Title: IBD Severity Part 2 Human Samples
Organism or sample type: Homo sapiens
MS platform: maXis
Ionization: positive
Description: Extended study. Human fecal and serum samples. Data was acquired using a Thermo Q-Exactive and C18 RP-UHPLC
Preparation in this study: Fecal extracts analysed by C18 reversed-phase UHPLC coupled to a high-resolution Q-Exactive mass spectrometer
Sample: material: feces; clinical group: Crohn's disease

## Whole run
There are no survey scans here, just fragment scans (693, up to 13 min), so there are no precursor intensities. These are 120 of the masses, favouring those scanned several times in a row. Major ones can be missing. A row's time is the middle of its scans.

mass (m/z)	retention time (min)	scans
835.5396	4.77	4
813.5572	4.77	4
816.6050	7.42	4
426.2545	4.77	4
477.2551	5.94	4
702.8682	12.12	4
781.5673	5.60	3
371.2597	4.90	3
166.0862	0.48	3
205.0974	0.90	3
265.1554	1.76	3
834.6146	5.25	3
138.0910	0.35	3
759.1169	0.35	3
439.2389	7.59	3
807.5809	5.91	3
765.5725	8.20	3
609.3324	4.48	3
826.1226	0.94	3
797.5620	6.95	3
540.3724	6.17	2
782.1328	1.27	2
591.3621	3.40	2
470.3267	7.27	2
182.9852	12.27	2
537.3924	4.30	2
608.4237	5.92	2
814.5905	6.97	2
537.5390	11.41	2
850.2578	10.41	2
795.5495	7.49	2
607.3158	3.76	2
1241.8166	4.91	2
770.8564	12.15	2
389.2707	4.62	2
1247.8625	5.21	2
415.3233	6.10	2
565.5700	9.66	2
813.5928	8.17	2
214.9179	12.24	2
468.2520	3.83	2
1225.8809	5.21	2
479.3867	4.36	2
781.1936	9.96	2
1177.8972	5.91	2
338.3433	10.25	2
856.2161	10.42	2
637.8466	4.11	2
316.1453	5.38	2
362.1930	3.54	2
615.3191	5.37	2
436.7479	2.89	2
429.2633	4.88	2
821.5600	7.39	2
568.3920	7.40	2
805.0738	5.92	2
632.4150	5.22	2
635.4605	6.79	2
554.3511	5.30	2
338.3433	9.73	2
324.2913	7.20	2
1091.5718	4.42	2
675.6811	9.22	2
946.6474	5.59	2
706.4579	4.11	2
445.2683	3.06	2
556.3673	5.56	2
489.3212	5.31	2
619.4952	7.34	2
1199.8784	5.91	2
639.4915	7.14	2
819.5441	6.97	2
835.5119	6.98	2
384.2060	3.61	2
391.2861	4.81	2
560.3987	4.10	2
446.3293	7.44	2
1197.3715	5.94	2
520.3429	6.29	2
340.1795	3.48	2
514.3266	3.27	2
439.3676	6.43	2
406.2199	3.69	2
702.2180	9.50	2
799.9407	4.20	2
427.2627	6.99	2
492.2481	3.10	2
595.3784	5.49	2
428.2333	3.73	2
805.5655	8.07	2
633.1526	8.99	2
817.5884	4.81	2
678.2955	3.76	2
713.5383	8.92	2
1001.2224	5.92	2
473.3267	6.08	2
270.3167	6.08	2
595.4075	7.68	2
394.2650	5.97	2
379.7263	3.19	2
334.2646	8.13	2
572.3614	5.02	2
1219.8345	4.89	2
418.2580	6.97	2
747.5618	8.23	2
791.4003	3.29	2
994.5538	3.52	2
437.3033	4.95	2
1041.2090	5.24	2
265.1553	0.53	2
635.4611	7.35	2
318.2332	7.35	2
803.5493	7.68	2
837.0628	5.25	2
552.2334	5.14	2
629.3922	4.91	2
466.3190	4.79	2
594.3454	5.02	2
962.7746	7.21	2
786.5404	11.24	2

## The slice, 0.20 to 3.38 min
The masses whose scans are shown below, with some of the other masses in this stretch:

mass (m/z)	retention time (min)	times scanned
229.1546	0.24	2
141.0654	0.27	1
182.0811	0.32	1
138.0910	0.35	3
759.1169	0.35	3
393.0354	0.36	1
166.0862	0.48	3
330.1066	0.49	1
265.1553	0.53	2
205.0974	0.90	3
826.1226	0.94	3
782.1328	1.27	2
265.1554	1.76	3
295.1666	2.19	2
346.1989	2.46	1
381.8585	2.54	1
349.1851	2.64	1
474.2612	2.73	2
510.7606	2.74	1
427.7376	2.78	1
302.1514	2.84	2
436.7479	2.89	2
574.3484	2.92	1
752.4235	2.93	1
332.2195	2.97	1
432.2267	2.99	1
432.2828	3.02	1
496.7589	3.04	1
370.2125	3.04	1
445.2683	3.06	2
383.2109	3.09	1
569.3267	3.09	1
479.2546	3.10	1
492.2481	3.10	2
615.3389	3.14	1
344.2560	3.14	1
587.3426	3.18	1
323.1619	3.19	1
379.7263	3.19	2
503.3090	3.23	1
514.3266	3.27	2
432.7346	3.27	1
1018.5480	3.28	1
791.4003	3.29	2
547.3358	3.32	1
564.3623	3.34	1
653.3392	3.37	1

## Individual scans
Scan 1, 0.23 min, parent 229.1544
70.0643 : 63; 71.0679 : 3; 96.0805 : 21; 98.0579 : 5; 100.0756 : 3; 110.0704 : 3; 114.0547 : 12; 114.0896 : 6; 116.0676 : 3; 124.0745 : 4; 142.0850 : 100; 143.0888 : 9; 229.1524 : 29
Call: Tentatively Tmap, CC(C(=O)N1CCCC1C(=O)[O-])[N+](C)(C)C (C11H21N2O3, [M]+).
Structure candidates, most likely first:
Tmap, CC(C(=O)N1CCCC1C(=O)[O-])[N+](C)(C)C as [M]+ (65%)
C[N+](C)(C)CCC(=O)N1CCCC1C(=O)O as [M]+ (in silico) (3%)
not listed (32%)
Peaks:
229.1524 precursor
142.0850 C7H12NO2+ (C4H9NO lost)
114.0896 C6H12NO+ (C5H9NO2 lost)
114.0547 C5H8NO2+ (C6H13NO lost)
96.0805 C6H10N+ (C5H11NO3 lost)
70.0643 C4H8N+ (C7H13NO3 lost)

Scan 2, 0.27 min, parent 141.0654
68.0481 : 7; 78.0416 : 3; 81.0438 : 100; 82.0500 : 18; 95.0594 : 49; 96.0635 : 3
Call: Precursor loses CH2O2 to 95.0594, C2H4O2 to 81.0438. Small ions: 95.0594 C5H7N2+, 81.0438 C4H5N2+. Formula: undetermined. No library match.

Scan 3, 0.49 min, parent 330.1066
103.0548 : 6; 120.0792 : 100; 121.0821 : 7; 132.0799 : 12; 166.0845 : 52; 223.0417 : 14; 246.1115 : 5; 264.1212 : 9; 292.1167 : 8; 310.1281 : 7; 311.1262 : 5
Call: Small ions: 132.0799 C9H10N+, 120.0792 C8H10N+. Formula: undetermined. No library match.

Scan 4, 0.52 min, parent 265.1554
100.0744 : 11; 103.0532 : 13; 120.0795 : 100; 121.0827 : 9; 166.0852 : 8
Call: [M+H]+ of C14H20N2O3; probably Phenylalanylvaline, CC(C)C(NC(=O)C(N)Cc1ccccc1)C(=O)O or a near isomer. Likely class: Carboxylic acids and derivatives.
Peaks:
166.0852 C9H12NO2+ (C5H9NO lost)
120.0795 C8H10N+ (C6H11NO3 lost)
103.0532 C8H7+ (C6H14N2O3 lost)
100.0744 C5H10NO+ (C9H11NO2 lost)

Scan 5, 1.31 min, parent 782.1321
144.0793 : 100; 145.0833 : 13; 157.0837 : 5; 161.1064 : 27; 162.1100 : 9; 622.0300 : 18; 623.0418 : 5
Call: Small ions: 161.1064 C10H13N2+, 144.0793 C10H10N+. Formula: undetermined. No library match.

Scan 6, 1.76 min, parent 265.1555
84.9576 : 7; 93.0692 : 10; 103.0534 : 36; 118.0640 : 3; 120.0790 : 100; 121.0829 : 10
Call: [M+H]+ of C14H20N2O3; probably Phenylalanylvaline, CC(C)C(NC(=O)C(N)Cc1ccccc1)C(=O)O or a near isomer. Likely class: Carboxylic acids and derivatives.
Peaks:
120.0790 C8H10N+ (C6H11NO3 lost)
103.0534 C8H7+ (C6H14N2O3 lost)
93.0692 C7H9+ (C7H12N2O3 lost)

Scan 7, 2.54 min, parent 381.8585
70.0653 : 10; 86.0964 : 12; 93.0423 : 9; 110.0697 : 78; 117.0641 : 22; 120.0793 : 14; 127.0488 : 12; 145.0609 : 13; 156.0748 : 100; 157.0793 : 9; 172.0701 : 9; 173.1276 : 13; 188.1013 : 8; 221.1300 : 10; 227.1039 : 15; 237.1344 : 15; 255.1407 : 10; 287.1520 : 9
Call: Small ions: 156.0748 C6H10N3O2+, 127.0488 C5H7N2O2+, 120.0793 C8H10N+, 117.0641 C4H9N2O2+, 110.0697 C5H8N3+, 86.0964 C5H12N+, 70.0653 C4H8N+. Formula: undetermined. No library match.

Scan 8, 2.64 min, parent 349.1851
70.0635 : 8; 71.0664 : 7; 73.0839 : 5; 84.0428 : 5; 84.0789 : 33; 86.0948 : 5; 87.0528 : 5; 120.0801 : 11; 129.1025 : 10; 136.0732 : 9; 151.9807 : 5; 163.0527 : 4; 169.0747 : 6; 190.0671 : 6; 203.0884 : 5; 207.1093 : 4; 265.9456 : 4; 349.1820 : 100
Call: Small ions: 120.0801 C8H10N+, 86.0948 C5H12N+. Formula: undetermined. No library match.

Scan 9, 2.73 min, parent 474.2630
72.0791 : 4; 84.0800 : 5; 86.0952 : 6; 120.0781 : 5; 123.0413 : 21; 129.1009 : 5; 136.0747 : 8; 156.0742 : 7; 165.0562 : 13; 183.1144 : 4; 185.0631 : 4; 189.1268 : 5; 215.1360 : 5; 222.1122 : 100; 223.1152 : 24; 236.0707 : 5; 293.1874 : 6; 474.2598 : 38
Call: Small ions: 86.0952 C5H12N+, 84.0800 C5H10N+. Formula: undetermined. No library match.

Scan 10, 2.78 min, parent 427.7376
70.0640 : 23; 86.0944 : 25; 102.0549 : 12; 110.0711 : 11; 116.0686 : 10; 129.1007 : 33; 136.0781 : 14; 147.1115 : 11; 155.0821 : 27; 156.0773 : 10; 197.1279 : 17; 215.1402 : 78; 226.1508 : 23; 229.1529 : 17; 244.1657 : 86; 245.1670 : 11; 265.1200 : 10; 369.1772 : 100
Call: Small ions: 147.1115 C6H15N2O2+, 102.0549 C4H8NO2+, 70.0640 C4H8N+. Formula: undetermined. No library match.

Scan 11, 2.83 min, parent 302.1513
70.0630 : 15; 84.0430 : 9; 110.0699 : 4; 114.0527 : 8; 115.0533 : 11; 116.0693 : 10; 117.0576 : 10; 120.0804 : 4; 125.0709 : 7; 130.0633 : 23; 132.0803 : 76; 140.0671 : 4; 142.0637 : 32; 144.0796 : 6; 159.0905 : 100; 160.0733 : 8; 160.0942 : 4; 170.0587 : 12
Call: [M+H]+ of C16H19N3O3; probably trp-pro, NC(Cc1c[nH]c2ccccc12)C(=O)N1CCCC1C(=O)O or a near isomer. Likely class: Carboxylic acids and derivatives.
Peaks:
170.0587 C11H8NO+ (C5H12N2O2 lost)
159.0905 C10H11N2+ (C6H9NO3 lost)
144.0796 C10H10N+ (C6H10N2O3 lost)
142.0637 C10H8N+ (C6H12N2O3 lost)
132.0803 C9H10N+ (C7H10N2O3 lost)
130.0633 C9H8N+ (C7H12N2O3 lost)
125.0709 C6H9N2O+ (C10H11NO2 lost)
120.0804 C8H10N+ (C8H10N2O3 lost)
116.0693 C5H10NO2+ (C11H10N2O lost)
115.0533 C9H7+ (C7H13N3O3 lost)
84.0430 C4H6NO+

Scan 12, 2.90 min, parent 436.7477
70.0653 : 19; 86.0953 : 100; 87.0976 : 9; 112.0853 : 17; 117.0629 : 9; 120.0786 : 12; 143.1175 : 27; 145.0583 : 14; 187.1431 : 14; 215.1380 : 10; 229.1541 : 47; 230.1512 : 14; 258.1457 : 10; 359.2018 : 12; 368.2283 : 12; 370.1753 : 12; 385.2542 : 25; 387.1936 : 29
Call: Small ions: 143.1175 C7H15N2O+, 112.0853 C5H10N3+, 86.0953 C5H12N+, 70.0653 C4H8N+. Formula: undetermined. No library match.

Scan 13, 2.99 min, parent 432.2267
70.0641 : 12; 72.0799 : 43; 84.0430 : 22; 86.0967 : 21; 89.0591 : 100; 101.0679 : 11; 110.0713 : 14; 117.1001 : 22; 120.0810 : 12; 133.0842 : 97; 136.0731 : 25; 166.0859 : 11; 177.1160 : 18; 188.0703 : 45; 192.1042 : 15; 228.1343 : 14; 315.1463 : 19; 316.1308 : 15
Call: Small ions: 166.0859 C9H12NO2+, 89.0591 C4H9O2+, 86.0967 C5H12N+, 84.0430 C4H6NO+, 72.0799 C4H10N+, 70.0641 C4H8N+. Formula: undetermined. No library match.

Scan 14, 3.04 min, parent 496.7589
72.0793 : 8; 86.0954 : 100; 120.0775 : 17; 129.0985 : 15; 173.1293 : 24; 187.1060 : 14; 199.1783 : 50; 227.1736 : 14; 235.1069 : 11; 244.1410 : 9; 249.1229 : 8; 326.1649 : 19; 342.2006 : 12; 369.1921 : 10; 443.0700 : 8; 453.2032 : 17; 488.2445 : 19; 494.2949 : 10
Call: Small ions: 86.0954 C5H12N+, 72.0793 C4H10N+. Formula: undetermined. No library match.

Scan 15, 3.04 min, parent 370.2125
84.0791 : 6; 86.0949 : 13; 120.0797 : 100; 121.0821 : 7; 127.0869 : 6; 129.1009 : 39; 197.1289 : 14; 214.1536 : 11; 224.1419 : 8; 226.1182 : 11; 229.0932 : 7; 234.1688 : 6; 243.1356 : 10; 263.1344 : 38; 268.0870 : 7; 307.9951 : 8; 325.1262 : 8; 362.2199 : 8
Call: Ion formula probably C16H28N5O5+. The call may need more than this one scan.
Peaks:
263.1344 C9H19N4O5+ (C7H9N lost)
243.1356 C14H17N3O+•
214.1536 C10H20N3O2+ (C6H8N2O3 lost)
129.1009 C6H13N2O+
120.0797 C8H10N+
86.0949 C5H12N+

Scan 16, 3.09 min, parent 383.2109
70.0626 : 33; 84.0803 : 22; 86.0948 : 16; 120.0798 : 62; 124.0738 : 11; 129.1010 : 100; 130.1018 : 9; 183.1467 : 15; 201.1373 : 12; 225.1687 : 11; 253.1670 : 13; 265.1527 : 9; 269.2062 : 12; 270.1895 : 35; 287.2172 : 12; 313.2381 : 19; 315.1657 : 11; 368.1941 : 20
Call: Ion C21H27N4O3+, likely [M+H]+ of C21H26N4O3; structure open. This scan alone may not settle the call.
Peaks:
265.1527 C14H21N2O3+ (C7H6N2 lost)
253.1670 C17H21N2+ (C4H6N2O3 lost)
225.1687 C11H21N4O+ (C10H6O2 lost)
201.1373 C13H17N2+ (C8H10N2O3 lost)
183.1467 C10H19N2O+
129.1010 C6H13N2O+
120.0798 C8H10N+
86.0948 C5H12N+
84.0803 C5H10N+

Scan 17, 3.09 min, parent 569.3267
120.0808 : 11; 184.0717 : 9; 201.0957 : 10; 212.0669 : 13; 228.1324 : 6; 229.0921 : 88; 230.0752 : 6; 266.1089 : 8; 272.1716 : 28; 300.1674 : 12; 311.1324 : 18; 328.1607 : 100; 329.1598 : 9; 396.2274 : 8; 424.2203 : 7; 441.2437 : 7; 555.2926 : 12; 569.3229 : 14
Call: Small ions: 120.0808 C8H10N+. Formula: undetermined. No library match.

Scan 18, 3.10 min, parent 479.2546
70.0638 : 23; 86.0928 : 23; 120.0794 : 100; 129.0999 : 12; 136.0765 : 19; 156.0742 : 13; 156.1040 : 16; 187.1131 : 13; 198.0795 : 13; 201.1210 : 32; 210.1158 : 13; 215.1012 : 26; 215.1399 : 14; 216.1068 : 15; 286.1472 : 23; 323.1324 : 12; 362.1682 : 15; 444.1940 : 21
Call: Small ions: 120.0794 C8H10N+, 70.0638 C4H8N+. Formula: undetermined. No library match.

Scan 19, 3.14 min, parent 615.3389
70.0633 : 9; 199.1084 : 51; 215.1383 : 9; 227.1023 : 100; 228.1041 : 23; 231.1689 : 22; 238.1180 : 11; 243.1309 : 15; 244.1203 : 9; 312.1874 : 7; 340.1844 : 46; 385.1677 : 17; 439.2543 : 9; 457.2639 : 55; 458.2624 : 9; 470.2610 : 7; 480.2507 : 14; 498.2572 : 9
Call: Ion formula probably C27H47N6O10+. This scan alone may not settle the call.
Peaks:
480.2507 C20H38N3O10+ (C7H9N3 lost)
470.2610 C26H36N3O5+
458.2624 C25H36N3O5+
385.1677 C16H25N4O7+
340.1844 C16H26N3O5+
231.1689 C11H23N2O3+
215.1383 C10H19N2O3+
199.1084 C12H13N3+•

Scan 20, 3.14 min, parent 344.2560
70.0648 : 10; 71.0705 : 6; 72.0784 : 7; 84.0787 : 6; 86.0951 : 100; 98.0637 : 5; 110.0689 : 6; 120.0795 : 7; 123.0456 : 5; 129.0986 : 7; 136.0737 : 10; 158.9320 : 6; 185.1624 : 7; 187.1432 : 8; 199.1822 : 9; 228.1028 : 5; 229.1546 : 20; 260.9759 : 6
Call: Ion C17H34N3O4+, likely [M+H]+ of C17H33N3O4; structure open.
Structure candidates for C17H33N3O4 [M+H]+, most likely first:
Leu-Leu-Val, CC(C)CC(N)C(=O)NC(CC(C)C)C(=O)NC(C(=O)O)C(C)C (8%)
Ile-Leu-Val, CCC(C)C(N)C(=O)NC(CC(C)C)C(=O)NC(C(=O)O)C(C)C (4%)
not listed (88%)
Peaks:
229.1546 C14H19N3+•
187.1432 C9H19N2O2+ (C8H15NO2 lost)
185.1624 C10H21N2O+ (C7H13NO3 lost)
136.0737 C8H10NO+
120.0795 C8H10N+
86.0951 C5H12N+
70.0648 C4H8N+

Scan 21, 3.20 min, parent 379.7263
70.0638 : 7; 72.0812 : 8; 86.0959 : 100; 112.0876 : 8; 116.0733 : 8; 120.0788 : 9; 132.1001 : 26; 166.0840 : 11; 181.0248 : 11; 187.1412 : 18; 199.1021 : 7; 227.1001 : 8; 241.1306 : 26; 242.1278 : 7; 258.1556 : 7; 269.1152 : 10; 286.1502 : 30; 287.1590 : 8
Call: Small ions: 86.0959 C5H12N+, 72.0812 C4H10N+, 70.0638 C4H8N+. Formula: undetermined. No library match.

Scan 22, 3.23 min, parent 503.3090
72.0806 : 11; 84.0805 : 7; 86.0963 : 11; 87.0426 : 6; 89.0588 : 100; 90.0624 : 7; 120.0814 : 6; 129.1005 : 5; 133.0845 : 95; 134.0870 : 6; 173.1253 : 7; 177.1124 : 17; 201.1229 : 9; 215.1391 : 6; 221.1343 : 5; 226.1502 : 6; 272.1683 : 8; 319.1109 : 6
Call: Small ions: 89.0588 C4H9O2+, 87.0426 C4H7O2+, 86.0963 C5H12N+, 84.0805 C5H10N+, 72.0806 C4H10N+. Formula: undetermined. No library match.

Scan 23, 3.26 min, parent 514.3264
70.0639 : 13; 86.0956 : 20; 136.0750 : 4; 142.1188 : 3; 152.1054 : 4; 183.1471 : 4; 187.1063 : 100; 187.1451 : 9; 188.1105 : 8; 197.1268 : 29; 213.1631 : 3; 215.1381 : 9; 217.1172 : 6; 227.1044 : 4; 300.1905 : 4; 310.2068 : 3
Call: Ion formula probably C24H44N5O7+.
Peaks:
217.1172 C9H17N2O4+
215.1381 C10H19N2O3+
197.1268 C10H17N2O2+
187.1063 C8H15N2O3+
183.1471 C10H19N2O+
86.0956 C5H12N+
70.0639 C4H8N+

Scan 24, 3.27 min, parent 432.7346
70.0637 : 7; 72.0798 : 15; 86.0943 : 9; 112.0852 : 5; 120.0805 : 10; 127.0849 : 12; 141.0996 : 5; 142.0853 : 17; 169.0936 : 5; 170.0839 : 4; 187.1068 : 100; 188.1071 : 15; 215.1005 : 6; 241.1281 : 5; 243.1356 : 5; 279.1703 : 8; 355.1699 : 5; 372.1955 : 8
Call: Small ions: 120.0805 C8H10N+, 72.0798 C4H10N+, 70.0637 C4H8N+. Formula: undetermined. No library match.

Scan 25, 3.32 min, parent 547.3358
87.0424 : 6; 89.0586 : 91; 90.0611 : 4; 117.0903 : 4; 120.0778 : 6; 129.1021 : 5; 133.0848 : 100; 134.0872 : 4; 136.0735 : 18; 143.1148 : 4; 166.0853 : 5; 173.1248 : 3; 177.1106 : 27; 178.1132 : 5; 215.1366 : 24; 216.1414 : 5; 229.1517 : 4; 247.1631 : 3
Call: Likely dodecaethylene glycol, OCCOCCOCCOCCOCCOCCOCCOCCOCCOCCOCCOCCO (C24H50O13, [M+H]+). Likely class: Organooxygen compounds.
Structure candidates for C24H50O13 [M+H]+, most likely first:
dodecaethylene glycol, OCCOCCOCCOCCOCCOCCOCCOCCOCCOCCOCCOCCO (88%)
not listed (12%)
Peaks:
177.1106 C8H17O4+ from *CCOCCOCCOCCO
133.0848 C6H13O3+ from *CCOCCOCCO
89.0586 C4H9O2+ from *CCOCCO

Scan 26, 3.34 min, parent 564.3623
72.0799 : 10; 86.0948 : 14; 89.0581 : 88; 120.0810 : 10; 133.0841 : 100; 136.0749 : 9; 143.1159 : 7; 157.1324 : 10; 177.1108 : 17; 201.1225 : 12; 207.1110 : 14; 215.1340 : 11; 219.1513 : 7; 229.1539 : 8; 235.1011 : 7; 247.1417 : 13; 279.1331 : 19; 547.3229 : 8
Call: Comes out with scan 25, and together they fit one molecule, C24H50O13, as [M+H]+ there and [M+NH4]+ here. Likely dodecaethylene glycol, OCCOCCOCCOCCOCCOCCOCCOCCOCCOCCOCCOCCO (C24H50O13, [M+NH4]+). Likely class: Organooxygen compounds.
Structure candidates for C24H50O13 [M+NH4]+, most likely first:
dodecaethylene glycol, OCCOCCOCCOCCOCCOCCOCCOCCOCCOCCOCCOCCO (83%)
COC(COCCOCCOCCOCCOCCOCCOCCOCCOCCOCCO)OC (3%)
OCCOCCOCCOCCOCCOCCCCOCCOCCOCCOCCOCCOO (3%)
not listed (11%)
Peaks:
177.1108 C8H17O4+ from *CCOCCOCCOCCO
133.0841 C6H13O3+ from *CCOCCOCCO
89.0581 C4H9O2+ from *CCOCCO

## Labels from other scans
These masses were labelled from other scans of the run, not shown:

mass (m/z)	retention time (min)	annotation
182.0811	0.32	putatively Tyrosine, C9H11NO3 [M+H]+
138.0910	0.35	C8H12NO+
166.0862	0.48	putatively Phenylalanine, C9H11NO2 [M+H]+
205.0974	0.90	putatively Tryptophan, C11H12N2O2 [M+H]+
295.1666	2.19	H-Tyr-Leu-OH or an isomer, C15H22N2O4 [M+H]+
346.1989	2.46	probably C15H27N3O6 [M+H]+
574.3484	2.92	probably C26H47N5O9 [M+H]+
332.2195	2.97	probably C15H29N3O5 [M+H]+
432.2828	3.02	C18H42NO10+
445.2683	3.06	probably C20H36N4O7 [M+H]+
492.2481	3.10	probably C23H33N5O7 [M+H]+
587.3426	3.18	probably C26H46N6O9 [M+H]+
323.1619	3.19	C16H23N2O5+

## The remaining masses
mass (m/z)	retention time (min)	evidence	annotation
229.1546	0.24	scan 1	tentatively Tmap, C11H21N2O3 [M]+
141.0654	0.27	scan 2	not assigned
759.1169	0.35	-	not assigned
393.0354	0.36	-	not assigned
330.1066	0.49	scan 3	not assigned
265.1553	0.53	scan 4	likely Phenylalanylvaline or an isomer, C14H20N2O3 [M+H]+
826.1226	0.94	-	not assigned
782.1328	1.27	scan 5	not assigned
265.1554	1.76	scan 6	likely Phenylalanylvaline or an isomer, C14H20N2O3 [M+H]+
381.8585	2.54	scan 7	not assigned
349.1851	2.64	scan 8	not assigned
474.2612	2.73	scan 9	not assigned
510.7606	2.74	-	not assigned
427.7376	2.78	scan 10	not assigned
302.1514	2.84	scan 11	likely trp-pro or an isomer, C16H19N3O3 [M+H]+
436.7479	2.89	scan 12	not assigned
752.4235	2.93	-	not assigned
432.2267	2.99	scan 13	not assigned
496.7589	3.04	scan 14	not assigned
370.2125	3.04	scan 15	tentatively C16H28N5O5+
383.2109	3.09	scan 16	probably C21H26N4O3 [M+H]+
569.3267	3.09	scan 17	not assigned
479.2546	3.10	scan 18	not assigned
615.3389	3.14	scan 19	tentatively C27H47N6O10+
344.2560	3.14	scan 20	probably C17H33N3O4 [M+H]+
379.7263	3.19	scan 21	not assigned
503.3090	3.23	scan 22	not assigned
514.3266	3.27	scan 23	tentatively C24H44N5O7+
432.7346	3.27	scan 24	not assigned
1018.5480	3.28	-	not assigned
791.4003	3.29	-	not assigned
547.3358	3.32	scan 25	likely dodecaethylene glycol, C24H50O13 [M+H]+, usually a lab contaminant
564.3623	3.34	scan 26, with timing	probably [M+NH4]+ of the molecule that gives 547.3358 (likely dodecaethylene glycol), usually a lab contaminant
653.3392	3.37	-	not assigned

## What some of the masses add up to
- At 3.32 min, 2 masses probably come from one molecule, likely dodecaethylene glycol (C24H50O13), usually a lab contaminant: 547.3358 [M+H]+ and 564.3623 [M+NH4]+.